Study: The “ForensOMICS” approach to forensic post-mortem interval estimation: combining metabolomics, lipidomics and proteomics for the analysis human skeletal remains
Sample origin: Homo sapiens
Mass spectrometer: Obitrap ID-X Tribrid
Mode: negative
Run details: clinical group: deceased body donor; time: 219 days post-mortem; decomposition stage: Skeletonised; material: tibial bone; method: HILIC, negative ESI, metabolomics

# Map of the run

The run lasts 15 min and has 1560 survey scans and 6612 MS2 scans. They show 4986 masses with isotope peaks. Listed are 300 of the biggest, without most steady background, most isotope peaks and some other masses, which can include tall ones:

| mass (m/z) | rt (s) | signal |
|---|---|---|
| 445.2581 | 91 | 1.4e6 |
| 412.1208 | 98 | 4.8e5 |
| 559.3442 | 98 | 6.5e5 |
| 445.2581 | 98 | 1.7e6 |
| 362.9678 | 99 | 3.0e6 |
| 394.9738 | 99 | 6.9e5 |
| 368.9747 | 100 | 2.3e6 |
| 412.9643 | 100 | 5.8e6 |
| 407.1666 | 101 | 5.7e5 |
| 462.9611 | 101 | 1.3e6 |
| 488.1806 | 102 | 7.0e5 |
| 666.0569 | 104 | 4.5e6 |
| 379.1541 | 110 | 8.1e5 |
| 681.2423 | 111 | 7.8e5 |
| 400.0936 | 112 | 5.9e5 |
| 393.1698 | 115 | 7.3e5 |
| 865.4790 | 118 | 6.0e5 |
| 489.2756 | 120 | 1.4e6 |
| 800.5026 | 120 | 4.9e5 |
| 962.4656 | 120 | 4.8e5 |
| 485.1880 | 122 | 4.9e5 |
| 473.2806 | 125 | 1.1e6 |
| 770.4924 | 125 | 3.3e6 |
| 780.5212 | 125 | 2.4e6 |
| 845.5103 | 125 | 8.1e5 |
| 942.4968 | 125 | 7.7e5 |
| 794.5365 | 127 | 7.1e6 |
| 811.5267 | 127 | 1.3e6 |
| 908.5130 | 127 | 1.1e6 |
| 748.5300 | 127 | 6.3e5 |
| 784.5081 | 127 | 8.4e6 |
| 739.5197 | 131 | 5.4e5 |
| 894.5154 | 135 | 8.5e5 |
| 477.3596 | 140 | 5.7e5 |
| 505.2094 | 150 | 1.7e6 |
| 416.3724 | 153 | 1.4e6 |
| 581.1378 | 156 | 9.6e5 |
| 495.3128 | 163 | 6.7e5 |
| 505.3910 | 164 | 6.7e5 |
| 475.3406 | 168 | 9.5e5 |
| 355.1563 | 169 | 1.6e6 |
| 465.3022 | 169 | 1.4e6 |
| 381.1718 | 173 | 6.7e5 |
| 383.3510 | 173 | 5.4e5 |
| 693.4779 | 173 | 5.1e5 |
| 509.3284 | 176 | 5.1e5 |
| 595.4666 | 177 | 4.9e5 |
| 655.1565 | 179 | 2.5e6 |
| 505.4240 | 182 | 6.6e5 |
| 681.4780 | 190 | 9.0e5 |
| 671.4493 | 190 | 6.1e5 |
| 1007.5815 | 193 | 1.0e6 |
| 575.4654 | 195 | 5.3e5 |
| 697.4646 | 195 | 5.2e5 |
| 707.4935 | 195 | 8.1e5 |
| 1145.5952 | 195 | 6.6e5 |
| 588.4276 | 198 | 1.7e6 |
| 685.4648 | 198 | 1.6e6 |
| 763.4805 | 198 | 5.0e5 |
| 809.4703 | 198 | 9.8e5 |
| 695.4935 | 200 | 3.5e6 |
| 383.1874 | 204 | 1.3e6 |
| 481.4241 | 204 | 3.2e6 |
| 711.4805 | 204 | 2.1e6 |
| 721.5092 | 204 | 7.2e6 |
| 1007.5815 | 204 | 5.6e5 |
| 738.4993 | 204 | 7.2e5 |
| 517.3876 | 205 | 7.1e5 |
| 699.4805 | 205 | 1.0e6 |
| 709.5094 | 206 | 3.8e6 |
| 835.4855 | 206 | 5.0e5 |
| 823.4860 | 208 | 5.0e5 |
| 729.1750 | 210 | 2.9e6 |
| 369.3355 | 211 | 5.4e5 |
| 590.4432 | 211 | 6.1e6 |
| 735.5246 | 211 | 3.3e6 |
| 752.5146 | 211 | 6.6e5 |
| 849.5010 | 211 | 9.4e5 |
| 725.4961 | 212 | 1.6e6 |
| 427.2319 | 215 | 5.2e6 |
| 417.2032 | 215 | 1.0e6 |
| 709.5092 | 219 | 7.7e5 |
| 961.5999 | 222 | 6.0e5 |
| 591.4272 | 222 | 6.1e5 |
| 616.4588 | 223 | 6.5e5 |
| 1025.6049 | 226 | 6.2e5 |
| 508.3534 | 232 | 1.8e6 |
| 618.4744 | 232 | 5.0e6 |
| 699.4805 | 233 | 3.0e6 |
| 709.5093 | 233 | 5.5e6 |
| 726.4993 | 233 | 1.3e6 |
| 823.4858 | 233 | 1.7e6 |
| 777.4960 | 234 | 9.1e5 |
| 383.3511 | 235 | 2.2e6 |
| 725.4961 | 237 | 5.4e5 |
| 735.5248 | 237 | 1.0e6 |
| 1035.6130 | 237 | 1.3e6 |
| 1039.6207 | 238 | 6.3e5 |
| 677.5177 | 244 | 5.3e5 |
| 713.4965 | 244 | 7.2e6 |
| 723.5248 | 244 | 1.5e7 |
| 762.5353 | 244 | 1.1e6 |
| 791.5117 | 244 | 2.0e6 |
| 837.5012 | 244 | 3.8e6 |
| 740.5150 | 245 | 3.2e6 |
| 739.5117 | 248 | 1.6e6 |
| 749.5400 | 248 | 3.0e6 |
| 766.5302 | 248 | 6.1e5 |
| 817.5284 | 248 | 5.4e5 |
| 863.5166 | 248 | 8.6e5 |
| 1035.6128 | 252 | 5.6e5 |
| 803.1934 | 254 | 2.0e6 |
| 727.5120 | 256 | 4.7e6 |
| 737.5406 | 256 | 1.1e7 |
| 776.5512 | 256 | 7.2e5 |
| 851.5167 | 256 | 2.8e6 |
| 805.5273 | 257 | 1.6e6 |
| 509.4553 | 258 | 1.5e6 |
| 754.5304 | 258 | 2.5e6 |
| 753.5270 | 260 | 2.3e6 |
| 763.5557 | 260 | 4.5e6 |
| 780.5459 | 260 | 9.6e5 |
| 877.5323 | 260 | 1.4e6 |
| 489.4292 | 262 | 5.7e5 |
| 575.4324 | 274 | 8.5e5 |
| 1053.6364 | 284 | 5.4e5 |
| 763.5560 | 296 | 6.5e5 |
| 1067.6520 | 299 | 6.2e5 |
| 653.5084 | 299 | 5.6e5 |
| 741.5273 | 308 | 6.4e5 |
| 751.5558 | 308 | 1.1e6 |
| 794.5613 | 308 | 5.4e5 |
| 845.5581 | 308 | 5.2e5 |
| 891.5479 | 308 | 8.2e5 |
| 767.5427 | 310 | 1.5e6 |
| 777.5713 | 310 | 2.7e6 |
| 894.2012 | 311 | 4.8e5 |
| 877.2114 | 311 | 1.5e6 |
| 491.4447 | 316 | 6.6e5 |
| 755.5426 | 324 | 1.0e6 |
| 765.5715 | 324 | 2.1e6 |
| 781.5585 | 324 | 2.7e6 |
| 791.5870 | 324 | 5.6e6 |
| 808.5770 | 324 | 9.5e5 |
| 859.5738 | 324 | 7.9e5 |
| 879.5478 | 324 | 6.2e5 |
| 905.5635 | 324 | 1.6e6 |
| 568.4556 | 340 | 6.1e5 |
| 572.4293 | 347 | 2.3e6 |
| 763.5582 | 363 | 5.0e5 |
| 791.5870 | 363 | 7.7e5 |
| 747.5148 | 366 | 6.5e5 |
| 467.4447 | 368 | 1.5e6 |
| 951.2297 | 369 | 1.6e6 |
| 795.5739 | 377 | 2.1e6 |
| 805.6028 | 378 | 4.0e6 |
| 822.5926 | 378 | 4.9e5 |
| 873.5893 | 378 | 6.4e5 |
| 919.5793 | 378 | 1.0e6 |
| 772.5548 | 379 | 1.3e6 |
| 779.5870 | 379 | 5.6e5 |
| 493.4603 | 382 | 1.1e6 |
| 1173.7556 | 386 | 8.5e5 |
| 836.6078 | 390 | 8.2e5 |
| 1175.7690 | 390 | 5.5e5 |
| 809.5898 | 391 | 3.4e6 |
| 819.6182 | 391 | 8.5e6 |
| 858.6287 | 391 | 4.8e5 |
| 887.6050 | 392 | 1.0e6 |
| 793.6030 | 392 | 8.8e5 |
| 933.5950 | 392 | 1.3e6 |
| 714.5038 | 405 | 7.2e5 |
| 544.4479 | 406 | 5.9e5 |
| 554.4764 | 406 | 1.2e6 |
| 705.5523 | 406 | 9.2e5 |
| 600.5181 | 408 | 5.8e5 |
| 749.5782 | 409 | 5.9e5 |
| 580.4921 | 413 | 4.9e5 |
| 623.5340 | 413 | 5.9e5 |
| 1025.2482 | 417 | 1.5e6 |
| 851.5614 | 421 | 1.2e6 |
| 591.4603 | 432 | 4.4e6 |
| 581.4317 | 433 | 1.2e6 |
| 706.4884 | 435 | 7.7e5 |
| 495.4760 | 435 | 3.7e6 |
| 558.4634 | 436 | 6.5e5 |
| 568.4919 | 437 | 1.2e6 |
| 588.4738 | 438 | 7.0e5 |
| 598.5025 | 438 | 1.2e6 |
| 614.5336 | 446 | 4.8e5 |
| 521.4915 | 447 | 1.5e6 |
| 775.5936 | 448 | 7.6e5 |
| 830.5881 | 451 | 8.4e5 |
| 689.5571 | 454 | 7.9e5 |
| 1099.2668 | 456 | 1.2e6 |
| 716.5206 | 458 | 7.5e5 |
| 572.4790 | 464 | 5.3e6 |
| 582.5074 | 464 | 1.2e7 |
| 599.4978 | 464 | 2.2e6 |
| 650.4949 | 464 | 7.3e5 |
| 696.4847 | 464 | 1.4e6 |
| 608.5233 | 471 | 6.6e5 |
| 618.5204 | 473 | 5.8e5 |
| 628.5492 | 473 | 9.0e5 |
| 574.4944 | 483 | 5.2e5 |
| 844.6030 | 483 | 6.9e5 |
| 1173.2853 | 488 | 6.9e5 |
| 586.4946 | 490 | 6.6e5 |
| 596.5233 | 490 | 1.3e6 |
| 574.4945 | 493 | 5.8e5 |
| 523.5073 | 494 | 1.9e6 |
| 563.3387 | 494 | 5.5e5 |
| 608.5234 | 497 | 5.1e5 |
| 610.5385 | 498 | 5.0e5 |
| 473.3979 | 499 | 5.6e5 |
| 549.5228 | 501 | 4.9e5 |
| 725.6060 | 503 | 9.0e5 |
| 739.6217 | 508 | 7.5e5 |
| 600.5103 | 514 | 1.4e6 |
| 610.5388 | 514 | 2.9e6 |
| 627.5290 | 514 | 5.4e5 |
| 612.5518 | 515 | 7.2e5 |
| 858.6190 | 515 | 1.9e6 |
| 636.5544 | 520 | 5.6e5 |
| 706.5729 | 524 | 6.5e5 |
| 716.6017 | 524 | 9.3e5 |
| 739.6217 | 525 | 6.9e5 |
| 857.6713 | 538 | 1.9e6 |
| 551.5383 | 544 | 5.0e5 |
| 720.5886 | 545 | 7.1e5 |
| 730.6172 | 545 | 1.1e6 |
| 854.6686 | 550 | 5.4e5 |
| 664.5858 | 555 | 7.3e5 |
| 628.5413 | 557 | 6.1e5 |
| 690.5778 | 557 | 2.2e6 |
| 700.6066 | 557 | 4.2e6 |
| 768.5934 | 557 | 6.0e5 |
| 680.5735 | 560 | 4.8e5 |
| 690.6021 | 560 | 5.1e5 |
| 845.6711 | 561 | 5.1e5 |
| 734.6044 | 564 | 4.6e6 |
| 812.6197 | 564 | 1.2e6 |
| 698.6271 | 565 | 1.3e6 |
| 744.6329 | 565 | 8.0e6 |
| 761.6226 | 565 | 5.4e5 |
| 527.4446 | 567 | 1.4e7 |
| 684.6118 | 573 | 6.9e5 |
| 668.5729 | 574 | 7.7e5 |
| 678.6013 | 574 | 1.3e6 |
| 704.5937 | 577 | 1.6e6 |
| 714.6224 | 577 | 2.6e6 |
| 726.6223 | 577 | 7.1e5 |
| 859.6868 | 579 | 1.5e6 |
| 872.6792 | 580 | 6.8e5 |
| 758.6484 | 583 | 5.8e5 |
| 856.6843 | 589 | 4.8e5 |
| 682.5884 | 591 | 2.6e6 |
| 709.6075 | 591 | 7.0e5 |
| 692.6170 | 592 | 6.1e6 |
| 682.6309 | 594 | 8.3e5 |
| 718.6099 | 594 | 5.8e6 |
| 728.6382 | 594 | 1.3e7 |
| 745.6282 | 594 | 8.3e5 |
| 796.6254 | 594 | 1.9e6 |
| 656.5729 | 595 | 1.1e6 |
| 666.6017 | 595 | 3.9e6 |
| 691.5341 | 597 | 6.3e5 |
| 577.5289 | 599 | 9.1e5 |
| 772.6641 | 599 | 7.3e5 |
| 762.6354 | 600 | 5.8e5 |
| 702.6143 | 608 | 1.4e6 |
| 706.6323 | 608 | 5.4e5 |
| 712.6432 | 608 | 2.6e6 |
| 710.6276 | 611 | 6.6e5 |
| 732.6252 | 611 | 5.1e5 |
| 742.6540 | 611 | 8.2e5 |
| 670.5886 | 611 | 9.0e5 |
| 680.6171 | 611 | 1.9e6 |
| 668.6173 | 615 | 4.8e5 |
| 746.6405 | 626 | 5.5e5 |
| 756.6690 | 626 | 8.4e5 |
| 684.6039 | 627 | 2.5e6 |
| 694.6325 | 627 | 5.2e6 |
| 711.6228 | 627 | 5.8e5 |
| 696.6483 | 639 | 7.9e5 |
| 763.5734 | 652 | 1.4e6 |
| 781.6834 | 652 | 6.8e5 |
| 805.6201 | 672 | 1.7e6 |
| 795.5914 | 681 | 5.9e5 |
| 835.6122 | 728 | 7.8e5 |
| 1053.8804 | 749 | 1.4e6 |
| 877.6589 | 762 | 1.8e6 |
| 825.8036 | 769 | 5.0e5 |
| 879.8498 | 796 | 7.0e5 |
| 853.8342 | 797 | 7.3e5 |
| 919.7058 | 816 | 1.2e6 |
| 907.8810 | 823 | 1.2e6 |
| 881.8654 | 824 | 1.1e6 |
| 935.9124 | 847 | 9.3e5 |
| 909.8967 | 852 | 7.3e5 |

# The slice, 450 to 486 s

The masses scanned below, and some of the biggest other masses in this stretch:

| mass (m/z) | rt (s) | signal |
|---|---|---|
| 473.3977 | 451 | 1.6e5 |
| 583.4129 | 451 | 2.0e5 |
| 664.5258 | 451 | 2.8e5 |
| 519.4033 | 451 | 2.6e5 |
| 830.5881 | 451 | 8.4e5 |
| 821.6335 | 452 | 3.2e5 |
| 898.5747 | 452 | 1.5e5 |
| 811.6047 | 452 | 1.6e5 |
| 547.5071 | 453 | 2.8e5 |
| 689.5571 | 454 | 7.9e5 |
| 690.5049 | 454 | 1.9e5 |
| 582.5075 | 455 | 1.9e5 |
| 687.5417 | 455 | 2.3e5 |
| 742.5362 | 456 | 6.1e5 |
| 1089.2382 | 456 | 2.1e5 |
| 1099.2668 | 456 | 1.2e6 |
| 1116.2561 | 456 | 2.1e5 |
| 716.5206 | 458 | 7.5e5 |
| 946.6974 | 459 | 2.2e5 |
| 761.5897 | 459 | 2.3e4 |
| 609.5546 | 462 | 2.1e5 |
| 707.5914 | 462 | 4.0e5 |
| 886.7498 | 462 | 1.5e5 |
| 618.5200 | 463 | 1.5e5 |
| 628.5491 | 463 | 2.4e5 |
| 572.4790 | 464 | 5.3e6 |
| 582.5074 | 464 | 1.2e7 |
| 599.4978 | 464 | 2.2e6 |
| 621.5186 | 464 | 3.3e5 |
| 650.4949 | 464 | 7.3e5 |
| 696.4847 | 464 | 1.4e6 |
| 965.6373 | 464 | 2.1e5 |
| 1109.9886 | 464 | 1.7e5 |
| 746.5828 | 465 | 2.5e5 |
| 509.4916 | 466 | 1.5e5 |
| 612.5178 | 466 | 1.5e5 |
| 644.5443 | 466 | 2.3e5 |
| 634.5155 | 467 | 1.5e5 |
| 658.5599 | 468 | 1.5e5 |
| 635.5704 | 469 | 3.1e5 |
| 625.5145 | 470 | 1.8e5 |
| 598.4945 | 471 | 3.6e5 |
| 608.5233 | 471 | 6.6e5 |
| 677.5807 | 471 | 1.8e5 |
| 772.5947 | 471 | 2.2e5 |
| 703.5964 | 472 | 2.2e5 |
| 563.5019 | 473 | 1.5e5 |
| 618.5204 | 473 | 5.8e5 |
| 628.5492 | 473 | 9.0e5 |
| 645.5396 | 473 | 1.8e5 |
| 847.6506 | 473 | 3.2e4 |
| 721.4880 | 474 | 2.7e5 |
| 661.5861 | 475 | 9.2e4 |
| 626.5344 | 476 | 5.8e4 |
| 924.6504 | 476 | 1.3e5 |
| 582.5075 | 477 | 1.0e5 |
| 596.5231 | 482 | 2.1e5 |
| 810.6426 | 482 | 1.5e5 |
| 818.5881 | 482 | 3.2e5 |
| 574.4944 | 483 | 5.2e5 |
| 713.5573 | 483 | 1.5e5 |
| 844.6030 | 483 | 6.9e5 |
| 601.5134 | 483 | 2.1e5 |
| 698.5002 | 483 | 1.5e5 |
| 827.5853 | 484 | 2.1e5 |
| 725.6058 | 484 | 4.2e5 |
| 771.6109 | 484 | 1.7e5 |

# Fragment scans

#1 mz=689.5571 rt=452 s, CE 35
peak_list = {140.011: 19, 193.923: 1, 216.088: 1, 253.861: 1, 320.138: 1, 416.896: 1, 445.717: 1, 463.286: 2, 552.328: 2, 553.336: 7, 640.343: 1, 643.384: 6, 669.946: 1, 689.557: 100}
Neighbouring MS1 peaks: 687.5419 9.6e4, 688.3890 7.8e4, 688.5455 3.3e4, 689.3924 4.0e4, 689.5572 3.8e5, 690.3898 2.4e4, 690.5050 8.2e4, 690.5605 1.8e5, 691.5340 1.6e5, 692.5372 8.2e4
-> Probably PE-Cer 36:0;O2, C38H79N2O6P, as [M-H]-. Estimated probability 0.81.
Peak assignments: m/z 140.011 C2H7NO4P-; m/z 689.557 C38H78N2O6P- (precursor)

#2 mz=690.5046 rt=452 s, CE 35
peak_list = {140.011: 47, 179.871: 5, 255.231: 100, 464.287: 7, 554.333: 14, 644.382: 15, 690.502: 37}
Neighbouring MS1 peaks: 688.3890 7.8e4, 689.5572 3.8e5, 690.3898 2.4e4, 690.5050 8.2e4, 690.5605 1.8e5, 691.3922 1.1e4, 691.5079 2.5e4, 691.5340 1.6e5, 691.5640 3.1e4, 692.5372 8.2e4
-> Ion C37H73NO8P-, likely [M-H]- of C37H74NO8P; structure open. Estimated probability 0.98. Class: Glycerophospholipids. The spectrum may be mixed.
Peak assignments: m/z 140.011 C2H7NO4P-; m/z 255.231 C16H31O2-; m/z 690.502 C37H73NO8P- (precursor)

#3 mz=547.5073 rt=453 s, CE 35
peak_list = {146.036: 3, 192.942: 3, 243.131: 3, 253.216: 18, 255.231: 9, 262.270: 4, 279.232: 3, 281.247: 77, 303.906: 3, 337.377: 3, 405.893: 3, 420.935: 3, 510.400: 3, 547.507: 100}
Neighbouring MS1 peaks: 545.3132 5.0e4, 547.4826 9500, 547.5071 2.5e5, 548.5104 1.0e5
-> Ion C36H67O3-, likely [M-H]- of C36H68O3; structure open. Estimated probability 0.96.
Peak assignments: m/z 253.216 C16H29O2-; m/z 255.231 C16H31O2-; m/z 281.247 C18H33O2-; m/z 547.507 C36H67O3- (precursor)

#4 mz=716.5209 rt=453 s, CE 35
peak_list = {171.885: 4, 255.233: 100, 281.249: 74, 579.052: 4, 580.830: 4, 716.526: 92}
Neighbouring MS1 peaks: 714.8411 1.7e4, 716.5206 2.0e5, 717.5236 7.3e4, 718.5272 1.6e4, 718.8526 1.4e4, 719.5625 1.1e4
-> Probably PE 34:1, C39H76NO8P, as [M-H]-. Estimated probability 0.72.
Peak assignments: m/z 255.233 C16H31O2-; m/z 281.249 C18H33O2-; m/z 716.526 C39H75NO8P- (precursor)

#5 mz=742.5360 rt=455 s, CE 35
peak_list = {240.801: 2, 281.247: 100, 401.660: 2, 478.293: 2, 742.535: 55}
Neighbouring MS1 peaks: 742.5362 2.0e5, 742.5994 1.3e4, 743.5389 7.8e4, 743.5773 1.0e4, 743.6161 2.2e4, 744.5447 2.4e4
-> Ion C41H77NO8P-, likely [M-H]- of C41H78NO8P; structure open. Estimated probability 0.74.
Peak assignments: m/z 281.247 C18H33O2-; m/z 742.535 C41H77NO8P- (precursor)

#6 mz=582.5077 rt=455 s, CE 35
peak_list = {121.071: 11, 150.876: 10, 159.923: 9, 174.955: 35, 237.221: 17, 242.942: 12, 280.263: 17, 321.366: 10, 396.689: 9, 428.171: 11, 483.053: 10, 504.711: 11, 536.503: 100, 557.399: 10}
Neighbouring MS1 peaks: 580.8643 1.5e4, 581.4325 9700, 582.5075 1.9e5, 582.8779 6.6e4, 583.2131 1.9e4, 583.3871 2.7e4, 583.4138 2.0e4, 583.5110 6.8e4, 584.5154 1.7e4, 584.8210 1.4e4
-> Ion formula C35H68NO5-; adduct and structure open. A better scan would help confirm this. Estimated probability 0.98.
Peak assignments: m/z 237.221 C16H29O-; m/z 280.263 C18H34NO-; m/z 536.503 C34H66NO3- (loss of CH2O2)

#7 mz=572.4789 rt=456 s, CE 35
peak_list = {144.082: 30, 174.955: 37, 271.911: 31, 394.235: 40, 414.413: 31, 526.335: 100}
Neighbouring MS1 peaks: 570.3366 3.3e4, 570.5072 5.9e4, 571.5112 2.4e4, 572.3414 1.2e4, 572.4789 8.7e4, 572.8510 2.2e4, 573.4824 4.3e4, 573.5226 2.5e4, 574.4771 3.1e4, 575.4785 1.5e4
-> Best ion formula, uncertain: C34H67ClNO3-. Another ion of the same compound would help confirm this. Some main peaks are unassigned, so the spectrum may be mixed.

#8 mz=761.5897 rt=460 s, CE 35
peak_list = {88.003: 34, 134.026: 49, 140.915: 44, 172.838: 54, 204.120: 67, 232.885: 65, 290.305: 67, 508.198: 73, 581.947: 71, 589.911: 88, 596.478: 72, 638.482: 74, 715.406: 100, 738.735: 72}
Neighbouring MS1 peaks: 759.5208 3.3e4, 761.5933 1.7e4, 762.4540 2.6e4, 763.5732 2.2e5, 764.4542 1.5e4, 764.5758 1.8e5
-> Ion formula C46H81O8-; adduct and structure open. A better scan would help confirm this. Some main peaks are unassigned, so the spectrum may be mixed.

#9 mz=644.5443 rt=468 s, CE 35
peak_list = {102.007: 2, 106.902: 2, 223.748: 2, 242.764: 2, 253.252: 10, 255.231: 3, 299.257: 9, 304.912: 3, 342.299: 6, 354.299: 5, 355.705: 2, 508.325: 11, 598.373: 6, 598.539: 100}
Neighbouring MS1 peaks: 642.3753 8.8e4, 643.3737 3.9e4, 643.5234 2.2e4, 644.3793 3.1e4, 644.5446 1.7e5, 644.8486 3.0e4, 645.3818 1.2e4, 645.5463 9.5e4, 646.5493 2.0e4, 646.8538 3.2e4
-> Ion formula C37H74NO7-; adduct and structure open. Estimated probability 0.99. Class: Sphingolipids.
Peak assignments: m/z 253.252 C17H33O-; m/z 299.257 C18H35O3-; m/z 342.299 C20H40NO3-; m/z 354.299 C21H40NO3-; m/z 598.539 C36H72NO5- (loss of CH2O2)

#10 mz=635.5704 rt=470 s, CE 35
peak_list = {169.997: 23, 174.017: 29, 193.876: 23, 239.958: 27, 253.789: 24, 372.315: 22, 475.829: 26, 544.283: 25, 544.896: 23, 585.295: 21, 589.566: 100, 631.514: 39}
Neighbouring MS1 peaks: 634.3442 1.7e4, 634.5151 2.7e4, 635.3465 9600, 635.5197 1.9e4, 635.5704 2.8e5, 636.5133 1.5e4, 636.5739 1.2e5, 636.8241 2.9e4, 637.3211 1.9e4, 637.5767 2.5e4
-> Reads as inorganic or metal-containing ion. Estimated probability 0.65.

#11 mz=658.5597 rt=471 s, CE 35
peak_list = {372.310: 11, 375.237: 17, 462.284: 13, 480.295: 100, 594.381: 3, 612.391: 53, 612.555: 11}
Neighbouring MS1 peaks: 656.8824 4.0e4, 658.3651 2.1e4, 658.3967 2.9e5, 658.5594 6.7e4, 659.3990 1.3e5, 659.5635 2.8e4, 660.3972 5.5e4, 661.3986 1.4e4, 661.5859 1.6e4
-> Best ion formula, uncertain: C38H76NO7-. Some main peaks are unassigned, so the spectrum may be mixed. The spectrum may be mixed.

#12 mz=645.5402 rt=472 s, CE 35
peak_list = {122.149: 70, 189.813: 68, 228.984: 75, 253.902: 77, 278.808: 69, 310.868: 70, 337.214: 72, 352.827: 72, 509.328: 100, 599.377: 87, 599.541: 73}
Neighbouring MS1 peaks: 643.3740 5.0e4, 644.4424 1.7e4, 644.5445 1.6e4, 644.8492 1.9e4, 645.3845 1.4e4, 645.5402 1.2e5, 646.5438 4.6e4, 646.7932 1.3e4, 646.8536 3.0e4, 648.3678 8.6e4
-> Reads as inorganic or metal-containing ion. Estimated probability 0.65.

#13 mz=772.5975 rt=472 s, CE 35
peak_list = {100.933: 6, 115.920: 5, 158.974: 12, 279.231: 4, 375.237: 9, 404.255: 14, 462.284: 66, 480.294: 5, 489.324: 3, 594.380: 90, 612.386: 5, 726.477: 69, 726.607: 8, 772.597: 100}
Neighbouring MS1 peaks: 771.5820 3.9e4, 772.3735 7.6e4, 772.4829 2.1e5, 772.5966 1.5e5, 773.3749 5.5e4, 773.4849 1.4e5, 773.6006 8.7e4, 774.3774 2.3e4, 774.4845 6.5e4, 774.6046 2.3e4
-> Ion formula C43H82NO10-; adduct and structure open. The spectrum may be mixed.

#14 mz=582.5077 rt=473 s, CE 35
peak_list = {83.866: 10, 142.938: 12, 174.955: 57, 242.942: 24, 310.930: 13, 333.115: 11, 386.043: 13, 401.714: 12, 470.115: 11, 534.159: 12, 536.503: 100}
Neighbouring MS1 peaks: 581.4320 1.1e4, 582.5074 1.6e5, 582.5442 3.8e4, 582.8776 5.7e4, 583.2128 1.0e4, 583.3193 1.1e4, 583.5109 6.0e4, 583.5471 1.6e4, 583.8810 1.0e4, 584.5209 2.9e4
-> This mass peaks at the same time as that of scan 7, and together they fit one molecule, C34H67NO3, as [M+Cl]- there and [M+HCOO]- here. So this ion is probably C35H68NO5-.

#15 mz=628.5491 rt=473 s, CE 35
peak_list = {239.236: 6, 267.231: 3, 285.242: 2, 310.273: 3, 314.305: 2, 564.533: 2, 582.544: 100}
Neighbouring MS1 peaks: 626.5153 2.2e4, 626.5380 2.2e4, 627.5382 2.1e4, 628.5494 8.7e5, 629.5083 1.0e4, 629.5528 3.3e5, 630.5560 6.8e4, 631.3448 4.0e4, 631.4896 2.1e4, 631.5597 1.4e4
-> Ion formula C37H74NO6-; adduct and structure open. Estimated probability 1.00. Class: Sphingolipids.
Peak assignments: m/z 239.236 C16H31O-; m/z 582.544 C36H72NO4- (loss of CH2O2)

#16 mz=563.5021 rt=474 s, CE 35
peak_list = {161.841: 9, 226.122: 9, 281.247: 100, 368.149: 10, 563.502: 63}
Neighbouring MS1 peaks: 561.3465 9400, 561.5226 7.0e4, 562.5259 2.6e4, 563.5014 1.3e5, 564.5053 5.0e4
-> Best ion formula, uncertain: C36H67O4-. Estimated probability 0.85.
Peak assignments: m/z 281.247 C18H33O2-; m/z 563.502 C36H67O4- (precursor)

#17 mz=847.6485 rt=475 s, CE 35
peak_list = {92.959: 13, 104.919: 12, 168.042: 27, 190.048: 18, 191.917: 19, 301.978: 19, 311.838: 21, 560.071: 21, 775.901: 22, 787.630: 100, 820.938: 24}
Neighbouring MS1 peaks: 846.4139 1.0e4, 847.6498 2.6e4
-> Best ion formula, uncertain: C46H92N2O9P-. A better scan would help confirm this.

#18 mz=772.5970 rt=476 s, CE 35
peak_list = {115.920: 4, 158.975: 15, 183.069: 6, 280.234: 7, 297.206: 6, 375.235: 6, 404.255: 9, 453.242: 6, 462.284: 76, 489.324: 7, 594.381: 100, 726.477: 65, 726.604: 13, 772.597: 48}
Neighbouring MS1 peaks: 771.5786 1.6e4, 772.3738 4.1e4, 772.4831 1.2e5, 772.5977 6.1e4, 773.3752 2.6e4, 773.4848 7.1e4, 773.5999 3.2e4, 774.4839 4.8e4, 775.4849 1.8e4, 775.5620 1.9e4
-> Ion formula C43H82NO10-; adduct and structure open. Some main peaks are unassigned, so the spectrum may be mixed. The spectrum may be mixed.

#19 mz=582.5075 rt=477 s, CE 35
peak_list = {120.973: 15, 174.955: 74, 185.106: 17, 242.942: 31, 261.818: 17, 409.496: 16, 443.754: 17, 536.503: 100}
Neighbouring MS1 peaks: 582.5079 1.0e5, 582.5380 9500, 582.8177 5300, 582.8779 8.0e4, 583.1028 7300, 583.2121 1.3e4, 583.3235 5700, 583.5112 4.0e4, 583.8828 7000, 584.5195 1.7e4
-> Best ion formula, uncertain: C35H68NO5-. Some main peaks are unassigned, so the spectrum may be mixed.

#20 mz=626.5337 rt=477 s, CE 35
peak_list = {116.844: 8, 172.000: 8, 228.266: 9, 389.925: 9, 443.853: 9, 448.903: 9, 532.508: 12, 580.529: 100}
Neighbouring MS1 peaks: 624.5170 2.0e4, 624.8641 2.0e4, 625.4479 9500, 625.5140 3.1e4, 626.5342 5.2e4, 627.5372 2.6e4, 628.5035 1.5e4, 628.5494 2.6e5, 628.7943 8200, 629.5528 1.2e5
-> Best ion formula, uncertain: C37H72NO6-. Estimated probability 0.71.
Peak assignments: m/z 532.508 C35H66NO2- (loss of C2H6O4); m/z 580.529 C36H70NO4- (loss of CH2O2)

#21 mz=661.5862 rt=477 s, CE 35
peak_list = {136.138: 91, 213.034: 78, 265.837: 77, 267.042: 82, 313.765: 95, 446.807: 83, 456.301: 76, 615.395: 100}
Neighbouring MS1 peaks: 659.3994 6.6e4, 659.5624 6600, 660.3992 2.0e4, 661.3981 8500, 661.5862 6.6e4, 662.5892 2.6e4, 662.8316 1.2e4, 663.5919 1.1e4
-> Reads as inorganic or metal-containing ion. A better scan would help confirm this. Estimated probability 0.78.

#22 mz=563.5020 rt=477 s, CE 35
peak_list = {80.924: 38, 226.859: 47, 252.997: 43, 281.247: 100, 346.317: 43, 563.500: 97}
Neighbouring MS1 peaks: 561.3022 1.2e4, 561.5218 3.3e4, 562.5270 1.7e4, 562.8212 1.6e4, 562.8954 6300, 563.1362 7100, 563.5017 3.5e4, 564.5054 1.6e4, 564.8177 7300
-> Ion formula C36H67O4-; adduct and structure open. A better scan would help confirm this.

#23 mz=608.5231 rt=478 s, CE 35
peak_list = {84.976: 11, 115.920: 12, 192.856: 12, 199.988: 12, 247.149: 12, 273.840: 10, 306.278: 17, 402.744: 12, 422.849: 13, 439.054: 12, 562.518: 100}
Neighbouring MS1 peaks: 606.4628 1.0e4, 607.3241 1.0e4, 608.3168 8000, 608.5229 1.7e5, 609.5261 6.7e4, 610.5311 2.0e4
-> Best ion formula, uncertain: C37H70NO5-. Estimated probability 0.75.
Peak assignments: m/z 247.149 C19H19-; m/z 306.278 C20H36NO-; m/z 562.518 C36H68NO3- (loss of CH2O2)

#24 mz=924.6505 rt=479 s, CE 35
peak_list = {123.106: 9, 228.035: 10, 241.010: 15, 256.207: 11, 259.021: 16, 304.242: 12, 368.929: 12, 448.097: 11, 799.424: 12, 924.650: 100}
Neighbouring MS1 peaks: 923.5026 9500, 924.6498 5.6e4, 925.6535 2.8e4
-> A weak lead: PI-Cer 42:0;O4, C48H96NO13P, [M-H]-. Estimated probability 0.69.
Peak assignments: m/z 228.035 C5H10NO9-; m/z 241.010 C6H10O8P-; m/z 256.207 C18H26N-; m/z 924.650 C48H95NO13P- (precursor)

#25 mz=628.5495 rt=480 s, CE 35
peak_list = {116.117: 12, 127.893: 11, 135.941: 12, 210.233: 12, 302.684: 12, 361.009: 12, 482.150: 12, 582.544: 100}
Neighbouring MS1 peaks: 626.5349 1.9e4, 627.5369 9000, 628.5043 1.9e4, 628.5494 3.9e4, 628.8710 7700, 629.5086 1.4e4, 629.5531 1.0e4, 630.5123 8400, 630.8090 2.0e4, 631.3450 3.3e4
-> Best ion formula, uncertain: C37H74NO6-. Estimated probability 0.75.
Peak assignments: m/z 582.544 C36H72NO4- (loss of CH2O2)

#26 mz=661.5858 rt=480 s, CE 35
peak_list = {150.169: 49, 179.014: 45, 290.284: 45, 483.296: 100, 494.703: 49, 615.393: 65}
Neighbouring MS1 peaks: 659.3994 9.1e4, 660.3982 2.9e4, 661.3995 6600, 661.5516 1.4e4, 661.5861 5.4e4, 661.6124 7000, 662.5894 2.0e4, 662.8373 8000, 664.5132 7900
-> Reads as inorganic or metal-containing ion. A better scan would help confirm this. Estimated probability 0.78.

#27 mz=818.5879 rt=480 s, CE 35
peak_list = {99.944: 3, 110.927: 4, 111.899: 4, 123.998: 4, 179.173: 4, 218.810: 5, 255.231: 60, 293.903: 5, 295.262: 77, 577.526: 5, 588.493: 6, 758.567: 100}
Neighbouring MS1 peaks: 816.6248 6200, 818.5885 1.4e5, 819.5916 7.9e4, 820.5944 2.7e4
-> PC 16:0_19:1, C43H84NO8P, [M+HCOO]-; phosphatidylcholine by its class-specific fragments.
Peak assignments: m/z 255.231 C16H31O2-; m/z 295.262 C19H35O2-; m/z 577.526 C34H74O4P-; m/z 588.493 C37H66NO4-; m/z 758.567 C42H81NO8P- (loss of C2H4O2)

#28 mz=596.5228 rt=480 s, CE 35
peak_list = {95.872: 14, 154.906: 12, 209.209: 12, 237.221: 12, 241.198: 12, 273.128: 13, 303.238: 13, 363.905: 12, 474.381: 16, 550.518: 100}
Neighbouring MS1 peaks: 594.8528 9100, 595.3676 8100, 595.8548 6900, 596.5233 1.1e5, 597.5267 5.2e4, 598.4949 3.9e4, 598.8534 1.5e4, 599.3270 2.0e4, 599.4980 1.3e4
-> Best ion formula, uncertain: C36H70NO5-. Estimated probability 0.69.
Peak assignments: m/z 237.221 C16H29O-; m/z 550.518 C35H68NO3- (loss of CH2O2)

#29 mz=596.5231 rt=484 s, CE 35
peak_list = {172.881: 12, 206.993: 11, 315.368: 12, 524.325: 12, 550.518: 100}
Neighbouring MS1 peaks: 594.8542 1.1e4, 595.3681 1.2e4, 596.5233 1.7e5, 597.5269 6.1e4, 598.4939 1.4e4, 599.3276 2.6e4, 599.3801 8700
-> Best ion formula, uncertain: C36H70NO5-. Estimated probability 0.82. Class: Sphingolipids.
Peak assignments: m/z 550.518 C35H68NO3- (loss of CH2O2)

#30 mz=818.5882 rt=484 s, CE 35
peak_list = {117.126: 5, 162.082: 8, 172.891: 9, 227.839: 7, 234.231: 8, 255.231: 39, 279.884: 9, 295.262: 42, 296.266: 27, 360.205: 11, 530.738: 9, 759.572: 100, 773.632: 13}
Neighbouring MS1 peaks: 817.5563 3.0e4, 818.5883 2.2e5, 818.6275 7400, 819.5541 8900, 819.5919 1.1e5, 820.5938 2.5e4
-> Probably PC 35:1, C43H84NO8P, as [M+HCOO]-. Estimated probability 0.79.
Peak assignments: m/z 255.231 C16H31O2-; m/z 295.262 C19H35O2-

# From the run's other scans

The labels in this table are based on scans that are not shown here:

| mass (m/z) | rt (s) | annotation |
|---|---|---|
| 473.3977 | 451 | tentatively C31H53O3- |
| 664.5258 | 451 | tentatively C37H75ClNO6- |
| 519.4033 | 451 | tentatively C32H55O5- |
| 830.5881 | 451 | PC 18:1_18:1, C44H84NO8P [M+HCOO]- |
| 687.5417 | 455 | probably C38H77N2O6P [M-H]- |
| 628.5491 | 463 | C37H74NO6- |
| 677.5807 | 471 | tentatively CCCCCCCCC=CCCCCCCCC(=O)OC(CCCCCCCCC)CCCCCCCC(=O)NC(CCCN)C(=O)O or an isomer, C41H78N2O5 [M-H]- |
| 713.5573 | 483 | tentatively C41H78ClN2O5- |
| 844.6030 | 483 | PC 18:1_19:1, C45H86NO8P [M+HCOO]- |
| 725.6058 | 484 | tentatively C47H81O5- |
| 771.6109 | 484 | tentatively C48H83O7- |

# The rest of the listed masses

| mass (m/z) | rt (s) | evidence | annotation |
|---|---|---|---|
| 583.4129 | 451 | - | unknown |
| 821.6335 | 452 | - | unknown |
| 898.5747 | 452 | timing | probably [M+HCOO+HCOONa]- of the molecule that gives 830.5881 (PC 18:1_18:1) |
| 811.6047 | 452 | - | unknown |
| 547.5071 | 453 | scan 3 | probably C36H68O3 [M-H]- |
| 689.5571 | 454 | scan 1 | likely PE-Cer 36:0;O2, C38H79N2O6P [M-H]- |
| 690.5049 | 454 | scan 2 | probably C37H74NO8P [M-H]- (the spectrum may be mixed) |
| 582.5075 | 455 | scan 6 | probably C35H68NO5- |
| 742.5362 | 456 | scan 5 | probably C41H78NO8P [M-H]- |
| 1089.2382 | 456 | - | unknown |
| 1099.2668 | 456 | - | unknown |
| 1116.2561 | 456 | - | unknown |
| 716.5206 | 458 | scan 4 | likely PE 34:1, C39H76NO8P [M-H]- |
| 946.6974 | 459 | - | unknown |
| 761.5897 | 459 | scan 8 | probably C46H81O8- (the spectrum may be mixed) |
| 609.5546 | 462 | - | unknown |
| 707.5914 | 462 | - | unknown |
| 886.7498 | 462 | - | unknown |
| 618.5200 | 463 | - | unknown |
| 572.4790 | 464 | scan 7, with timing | probably [M+Cl]- of the molecule that gives 582.5074 (tentatively C34H67NO3) |
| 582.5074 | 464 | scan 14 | tentatively C35H68NO5- (the spectrum may be mixed), which with 572.4790, 599.4978 and 650.4949 fits [M+HCOO]- of C34H67NO3 |
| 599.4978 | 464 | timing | probably [M+NO3]- of the molecule that gives 582.5074 (tentatively C34H67NO3) |
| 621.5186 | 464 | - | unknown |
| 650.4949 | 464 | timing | probably [M+HCOO+HCOONa]- of the molecule that gives 582.5074 (tentatively C34H67NO3) |
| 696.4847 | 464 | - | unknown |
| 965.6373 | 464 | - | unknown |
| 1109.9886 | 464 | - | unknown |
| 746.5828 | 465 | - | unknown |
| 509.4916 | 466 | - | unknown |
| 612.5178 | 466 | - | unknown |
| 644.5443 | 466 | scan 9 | C37H74NO7- |
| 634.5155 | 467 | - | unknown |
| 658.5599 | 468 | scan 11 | tentatively C38H76NO7- (the spectrum may be mixed) |
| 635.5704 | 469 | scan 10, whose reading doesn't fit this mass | unknown |
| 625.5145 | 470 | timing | probably [M+NO3]- of the molecule that gives 608.5233 (tentatively C36H69NO3) |
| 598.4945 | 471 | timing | probably [M+Cl]- of the molecule that gives 608.5233 (tentatively C36H69NO3) |
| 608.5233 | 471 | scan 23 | tentatively C37H70NO5-, which with 598.4945 and 625.5145 fits [M+HCOO]- of C36H69NO3 |
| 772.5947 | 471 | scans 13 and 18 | probably C43H82NO10- (the spectrum may be mixed) |
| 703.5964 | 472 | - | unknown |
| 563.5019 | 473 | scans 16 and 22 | tentatively C36H67O4- |
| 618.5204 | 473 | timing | probably [M+Cl]- of the molecule that gives 628.5492 (C36H73NO4) |
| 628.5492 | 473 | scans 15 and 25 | C37H74NO6-, which with 618.5204 and 645.5396 fits [M+HCOO]- of C36H73NO4 |
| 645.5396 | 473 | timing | probably [M+NO3]- of the molecule that gives 628.5492 (C36H73NO4) |
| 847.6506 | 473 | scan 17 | tentatively C46H92N2O9P- |
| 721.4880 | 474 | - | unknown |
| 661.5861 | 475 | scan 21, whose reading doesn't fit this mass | unknown |
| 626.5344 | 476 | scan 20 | tentatively C37H72NO6- |
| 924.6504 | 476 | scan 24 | tentatively PI-Cer 42:0;O4, C48H96NO13P [M-H]- |
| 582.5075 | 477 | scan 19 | tentatively C35H68NO5- (the spectrum may be mixed) |
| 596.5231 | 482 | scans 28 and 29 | tentatively C36H70NO5- |
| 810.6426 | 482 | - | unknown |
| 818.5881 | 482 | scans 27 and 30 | PC 16:0_19:1, C43H84NO8P [M+HCOO]- |
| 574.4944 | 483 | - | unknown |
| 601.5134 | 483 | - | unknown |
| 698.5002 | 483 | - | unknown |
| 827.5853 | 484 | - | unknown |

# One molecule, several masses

- At 451 s, 2 masses probably come from one molecule, PC 18:1_18:1 (C44H84NO8P): 830.5881 [M+HCOO]- and 898.5747 [M+HCOO+HCOONa]-.
- At 464 s, 4 masses probably come from one molecule, C34H67NO3: 582.5074 [M+HCOO]-, 572.4790 [M+Cl]-, 599.4978 [M+NO3]- and 650.4949 [M+HCOO+HCOONa]-.
- At 471 s, 3 masses probably come from one molecule, C36H69NO3: 608.5233 [M+HCOO]-, 598.4945 [M+Cl]- and 625.5145 [M+NO3]-.
- At 473 s, 3 masses probably come from one molecule, C36H73NO4: 628.5492 [M+HCOO]-, 618.5204 [M+Cl]- and 645.5396 [M+NO3]-.